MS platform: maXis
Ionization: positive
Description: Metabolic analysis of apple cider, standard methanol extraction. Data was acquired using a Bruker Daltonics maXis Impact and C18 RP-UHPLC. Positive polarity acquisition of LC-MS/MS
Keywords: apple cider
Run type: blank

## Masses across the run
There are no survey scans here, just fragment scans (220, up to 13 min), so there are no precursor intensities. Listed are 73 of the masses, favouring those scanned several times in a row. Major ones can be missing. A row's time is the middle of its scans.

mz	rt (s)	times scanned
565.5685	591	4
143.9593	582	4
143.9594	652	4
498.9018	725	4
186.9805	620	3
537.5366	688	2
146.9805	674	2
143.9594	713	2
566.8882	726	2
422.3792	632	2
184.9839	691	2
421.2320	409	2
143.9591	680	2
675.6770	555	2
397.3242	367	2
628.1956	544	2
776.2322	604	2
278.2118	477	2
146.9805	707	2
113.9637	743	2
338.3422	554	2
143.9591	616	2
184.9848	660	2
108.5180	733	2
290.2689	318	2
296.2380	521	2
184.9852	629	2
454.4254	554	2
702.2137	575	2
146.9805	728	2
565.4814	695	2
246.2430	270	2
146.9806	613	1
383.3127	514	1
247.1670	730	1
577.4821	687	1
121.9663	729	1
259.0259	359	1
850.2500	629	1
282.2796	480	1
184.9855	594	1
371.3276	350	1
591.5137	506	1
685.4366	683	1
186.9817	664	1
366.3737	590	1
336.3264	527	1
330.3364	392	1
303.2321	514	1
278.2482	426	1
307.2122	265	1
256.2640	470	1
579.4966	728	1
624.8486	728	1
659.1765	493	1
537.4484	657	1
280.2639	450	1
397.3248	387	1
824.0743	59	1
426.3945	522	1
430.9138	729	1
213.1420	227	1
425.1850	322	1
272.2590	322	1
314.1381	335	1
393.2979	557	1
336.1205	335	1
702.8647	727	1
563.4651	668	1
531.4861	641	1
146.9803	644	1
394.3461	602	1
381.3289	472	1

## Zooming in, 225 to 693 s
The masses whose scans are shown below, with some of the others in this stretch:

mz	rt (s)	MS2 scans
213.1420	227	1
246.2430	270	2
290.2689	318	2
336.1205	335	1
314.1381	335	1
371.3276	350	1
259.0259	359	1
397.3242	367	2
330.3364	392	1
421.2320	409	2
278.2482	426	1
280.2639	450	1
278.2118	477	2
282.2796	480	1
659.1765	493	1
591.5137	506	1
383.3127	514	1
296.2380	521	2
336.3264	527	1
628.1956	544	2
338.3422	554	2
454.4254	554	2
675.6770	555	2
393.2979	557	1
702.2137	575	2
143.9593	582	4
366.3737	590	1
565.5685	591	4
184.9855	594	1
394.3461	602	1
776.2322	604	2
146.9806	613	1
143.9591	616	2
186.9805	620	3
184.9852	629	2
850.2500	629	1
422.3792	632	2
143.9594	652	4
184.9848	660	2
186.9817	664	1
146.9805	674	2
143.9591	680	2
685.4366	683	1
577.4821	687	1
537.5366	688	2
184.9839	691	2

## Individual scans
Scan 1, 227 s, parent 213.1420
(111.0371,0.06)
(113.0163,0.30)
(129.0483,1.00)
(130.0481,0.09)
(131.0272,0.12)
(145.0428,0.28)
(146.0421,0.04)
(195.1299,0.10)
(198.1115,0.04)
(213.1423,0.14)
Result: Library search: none. Candidate ion formulas, none certain: C11H21N2S+ 0.47.

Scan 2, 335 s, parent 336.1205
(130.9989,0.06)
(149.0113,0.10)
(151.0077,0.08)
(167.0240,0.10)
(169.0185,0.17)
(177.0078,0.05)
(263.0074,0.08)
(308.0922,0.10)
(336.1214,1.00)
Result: Ion formula C18H19NNaO4+; adduct and structure open. This ion alone may not settle the call.

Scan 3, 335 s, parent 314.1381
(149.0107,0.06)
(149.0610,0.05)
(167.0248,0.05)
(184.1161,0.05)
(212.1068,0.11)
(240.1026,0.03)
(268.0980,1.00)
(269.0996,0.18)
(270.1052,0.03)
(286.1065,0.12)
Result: Likely Coumarin 314, CCOC(=O)c1cc2cc3c4c(c2oc1=O)CCCN4CCC3 (C18H19NO4, [M+H]+). Confidence 0.88. Likely class: Coumarins and derivatives.
Peaks:
286.1065: C16H16NO4+ loss of C2H4
268.0980: C16H14NO3+ loss of C2H6O
212.1068: C14H14NO+
Ranked candidates for C18H19NO4 [M+H]+:
Coumarin 314, CCOC(=O)c1cc2cc3c4c(c2oc1=O)CCCN4CCC3: 88%
not listed: 12%

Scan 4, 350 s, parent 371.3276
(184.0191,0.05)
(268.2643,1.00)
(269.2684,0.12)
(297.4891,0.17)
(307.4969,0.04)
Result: Best ion formula, uncertain: C21H43N2O3+. Confidence 0.81.
Peaks:
268.2643: C17H34NO+

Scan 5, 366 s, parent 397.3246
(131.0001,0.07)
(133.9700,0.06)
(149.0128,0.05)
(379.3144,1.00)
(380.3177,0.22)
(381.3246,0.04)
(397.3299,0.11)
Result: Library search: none. Candidate ion formulas, none certain: C23H45N2OS+ 0.24. Losses from the precursor: H2O to 379.3144.

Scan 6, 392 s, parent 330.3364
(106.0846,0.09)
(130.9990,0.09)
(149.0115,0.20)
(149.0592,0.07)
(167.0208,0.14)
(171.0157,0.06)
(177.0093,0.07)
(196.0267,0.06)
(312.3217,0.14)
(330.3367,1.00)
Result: Best ion formula, uncertain: C20H44NO2+.

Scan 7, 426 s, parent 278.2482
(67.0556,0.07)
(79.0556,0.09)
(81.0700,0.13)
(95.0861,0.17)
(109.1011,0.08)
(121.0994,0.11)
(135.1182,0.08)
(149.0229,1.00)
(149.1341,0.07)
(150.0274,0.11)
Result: Best ion formula, uncertain: C18H32NO+. This scan alone may not settle the call. Much of the strong signal is not assigned to this ion.

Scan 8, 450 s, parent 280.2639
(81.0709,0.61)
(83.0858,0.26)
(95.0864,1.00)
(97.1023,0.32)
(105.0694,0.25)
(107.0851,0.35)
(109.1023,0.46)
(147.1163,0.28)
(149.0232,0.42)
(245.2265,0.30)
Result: Tentatively the lipid FA 18:2 amide (C18H33NO, [M+H]+). Confidence 0.52.
Peaks:
245.2265: C18H29+ loss of H2O + NH3
147.1163: C11H15+
109.1023: C8H13+
107.0851: C8H11+
105.0694: C8H9+
97.1023: C7H13+
95.0864: C7H11+
83.0858: C6H11+
81.0709: C6H9+

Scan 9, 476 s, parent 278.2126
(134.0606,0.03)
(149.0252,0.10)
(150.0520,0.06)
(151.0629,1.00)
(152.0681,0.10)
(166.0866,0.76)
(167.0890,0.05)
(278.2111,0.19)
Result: Tentatively 2-Ethylhexyl 4-(dimethylamino)benzoate, CCCCC(CC)COC(=O)c1ccc(N(C)C)cc1 (C17H27NO2, [M+H]+). Confidence 0.68. Likely class: Benzene and substituted derivatives.
Peaks:
278.2111: C17H28NO2+ (precursor)
166.0866: C9H12NO2+
151.0629: C8H9NO2+•
Ranked candidates for C17H27NO2 [M+H]+:
2-Ethylhexyl 4-(dimethylamino)benzoate, CCCCC(CC)COC(=O)c1ccc(N(C)C)cc1: 68%
octyl 4-(dimethylamino)benzoate, CCCCCCCCOC(=O)c1ccc(N(C)C)cc1: 8%
not listed: 24%

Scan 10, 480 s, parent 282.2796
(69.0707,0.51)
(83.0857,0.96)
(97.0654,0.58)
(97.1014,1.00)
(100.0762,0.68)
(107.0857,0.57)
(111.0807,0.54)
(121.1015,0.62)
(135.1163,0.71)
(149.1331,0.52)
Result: Tentatively the lipid FA 18:1 amide (C18H35NO, [M+H]+). Confidence 0.51.
Peaks:
149.1331: C11H17+
135.1163: C10H15+
121.1015: C9H13+
111.0807: C7H11O+
107.0857: C8H11+
100.0762: C5H10NO+
97.1014: C7H13+
97.0654: C6H9O+
83.0857: C6H11+
69.0707: C5H9+

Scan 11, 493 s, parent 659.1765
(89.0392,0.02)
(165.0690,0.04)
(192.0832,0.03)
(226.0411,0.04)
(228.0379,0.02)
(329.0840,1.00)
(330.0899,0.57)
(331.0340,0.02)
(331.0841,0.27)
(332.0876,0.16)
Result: Best ion formula, uncertain: C42H29Cl2N4+. Confidence 0.80.

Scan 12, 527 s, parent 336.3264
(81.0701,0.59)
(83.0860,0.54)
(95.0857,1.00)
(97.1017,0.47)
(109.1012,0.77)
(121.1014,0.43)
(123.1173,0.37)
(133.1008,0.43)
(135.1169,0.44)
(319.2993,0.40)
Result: Ion formula C22H42NO+; adduct and structure open. Confidence 0.97.
Peaks:
319.2993: C22H39O+ loss of NH3
135.1169: C10H15+
133.1008: C10H13+
123.1173: C9H15+
121.1014: C9H13+
109.1012: C8H13+
97.1017: C7H13+
95.0857: C7H11+
83.0860: C6H11+
81.0701: C6H9+

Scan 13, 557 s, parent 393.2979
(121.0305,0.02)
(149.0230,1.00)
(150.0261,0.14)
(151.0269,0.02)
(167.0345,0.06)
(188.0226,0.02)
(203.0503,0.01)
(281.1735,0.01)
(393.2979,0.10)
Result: Ion C22H42NaO4+, likely [M+Na]+ of C22H42O4; structure open.

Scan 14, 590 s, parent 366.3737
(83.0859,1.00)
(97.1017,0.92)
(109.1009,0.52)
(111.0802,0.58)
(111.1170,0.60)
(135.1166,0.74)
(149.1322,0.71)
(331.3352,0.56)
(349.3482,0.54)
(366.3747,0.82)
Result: Tentatively the lipid FA 24:1 amide (C24H47NO, [M+H]+). Confidence 0.54.
Peaks:
366.3747: C24H48NO+ (precursor)
349.3482: C24H45O+ loss of NH3
331.3352: C24H43+ loss of H2O + NH3
149.1322: C11H17+
135.1166: C10H15+
111.1170: C8H15+
111.0802: C7H11O+
109.1009: C8H13+
97.1017: C7H13+
83.0859: C6H11+

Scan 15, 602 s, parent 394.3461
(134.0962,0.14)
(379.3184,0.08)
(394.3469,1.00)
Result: Tentatively DODPA, CC(C)(C)CC(C)(C)c1ccc(Nc2ccc(C(C)(C)CC(C)(C)C)cc2)cc1 (C28H43N, [M+H]+). Confidence 0.64. Likely class: Benzene and substituted derivatives. This scan alone may not settle the call.
Peaks:
394.3469: C28H44N+ (precursor)
134.0962: C9H12N+
Ranked candidates for C28H43N [M+H]+:
DODPA, CC(C)(C)CC(C)(C)c1ccc(Nc2ccc(C(C)(C)CC(C)(C)C)cc2)cc1: 64%
CCCCCC(C)(C)c1ccc(Nc2ccc(C(C)(C)CCCCC)cc2)cc1: 10%
CCC(C)(C)C(C)(C)c1ccc(Nc2ccc(C(C)(C)C(C)(C)CC)cc2)cc1: 3%
not listed: 23%

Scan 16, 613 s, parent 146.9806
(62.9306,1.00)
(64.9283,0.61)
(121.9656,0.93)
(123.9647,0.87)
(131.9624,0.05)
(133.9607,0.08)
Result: Reads as inorganic or metal-containing ion. Confidence 0.80.

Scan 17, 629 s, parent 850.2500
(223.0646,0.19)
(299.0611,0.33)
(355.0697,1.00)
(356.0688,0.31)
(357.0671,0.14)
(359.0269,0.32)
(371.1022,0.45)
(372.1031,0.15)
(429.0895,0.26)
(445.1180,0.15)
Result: Reads as siloxane background ion. Confidence 0.95.

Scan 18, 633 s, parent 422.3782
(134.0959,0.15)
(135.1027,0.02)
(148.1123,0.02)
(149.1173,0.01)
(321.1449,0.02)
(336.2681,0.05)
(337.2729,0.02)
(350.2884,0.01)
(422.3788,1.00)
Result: Ion C30H48N+, likely [M+H]+ of C30H47N; structure open. Confidence 0.71. Likely class: Benzene and substituted derivatives.
Peaks:
422.3788: C30H48N+ (precursor)
336.2681: C24H34N+ loss of C6H14
148.1123: C10H14N+
134.0959: C9H12N+

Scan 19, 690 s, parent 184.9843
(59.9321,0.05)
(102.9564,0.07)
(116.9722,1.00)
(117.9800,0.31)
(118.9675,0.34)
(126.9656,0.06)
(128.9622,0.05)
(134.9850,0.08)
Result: Reads as inorganic or metal-containing ion. Confidence 0.80.

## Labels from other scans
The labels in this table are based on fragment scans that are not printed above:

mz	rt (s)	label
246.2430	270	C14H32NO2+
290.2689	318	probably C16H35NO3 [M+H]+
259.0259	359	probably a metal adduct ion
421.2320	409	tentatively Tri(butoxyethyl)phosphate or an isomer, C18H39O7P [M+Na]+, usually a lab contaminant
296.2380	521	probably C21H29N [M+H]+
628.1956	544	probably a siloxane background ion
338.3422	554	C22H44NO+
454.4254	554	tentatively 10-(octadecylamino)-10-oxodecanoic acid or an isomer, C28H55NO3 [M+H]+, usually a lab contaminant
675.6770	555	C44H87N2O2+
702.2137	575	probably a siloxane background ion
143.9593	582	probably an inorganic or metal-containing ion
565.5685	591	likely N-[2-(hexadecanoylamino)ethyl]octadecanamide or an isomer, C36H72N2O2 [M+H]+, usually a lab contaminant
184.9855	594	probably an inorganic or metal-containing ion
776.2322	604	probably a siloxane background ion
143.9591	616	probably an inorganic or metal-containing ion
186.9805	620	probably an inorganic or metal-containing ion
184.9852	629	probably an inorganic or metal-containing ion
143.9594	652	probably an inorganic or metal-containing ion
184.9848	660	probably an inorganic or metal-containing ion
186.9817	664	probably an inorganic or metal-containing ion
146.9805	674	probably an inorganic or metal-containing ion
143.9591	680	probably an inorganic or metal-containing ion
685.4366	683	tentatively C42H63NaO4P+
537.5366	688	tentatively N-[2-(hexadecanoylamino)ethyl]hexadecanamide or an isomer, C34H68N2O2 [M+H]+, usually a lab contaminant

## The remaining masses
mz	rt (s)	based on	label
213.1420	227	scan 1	unknown
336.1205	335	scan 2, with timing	probably [M+Na]+ of the molecule that gives 314.1381 (likely Coumarin 314), usually a lab contaminant
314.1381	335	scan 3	likely Coumarin 314, C18H19NO4 [M+H]+, usually a lab contaminant
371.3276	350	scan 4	tentatively C21H43N2O3+
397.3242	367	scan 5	unknown
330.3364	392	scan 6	tentatively C20H44NO2+
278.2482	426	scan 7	tentatively C18H32NO+ (the spectrum may be mixed)
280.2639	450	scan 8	tentatively FA 18:2 amide, C18H33NO [M+H]+
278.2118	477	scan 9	tentatively 2-Ethylhexyl 4-(dimethylamino)benzoate, C17H27NO2 [M+H]+
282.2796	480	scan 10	tentatively FA 18:1 amide, C18H35NO [M+H]+, usually a lab contaminant
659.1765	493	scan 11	tentatively C42H29Cl2N4+
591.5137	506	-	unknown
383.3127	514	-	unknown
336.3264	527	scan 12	C22H42NO+
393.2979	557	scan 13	probably C22H42O4 [M+Na]+
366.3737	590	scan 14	tentatively FA 24:1 amide, C24H47NO [M+H]+, usually a lab contaminant
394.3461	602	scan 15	tentatively DODPA, C28H43N [M+H]+, usually a lab contaminant
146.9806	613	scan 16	probably an inorganic or metal-containing ion
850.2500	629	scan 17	probably a siloxane background ion
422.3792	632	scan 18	probably C30H47N [M+H]+
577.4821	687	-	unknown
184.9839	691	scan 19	probably an inorganic or metal-containing ion

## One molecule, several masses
- At 335 s, 2 masses probably come from one molecule, likely Coumarin 314 (C18H19NO4), usually a lab contaminant: 314.1381 [M+H]+ and 336.1205 [M+Na]+.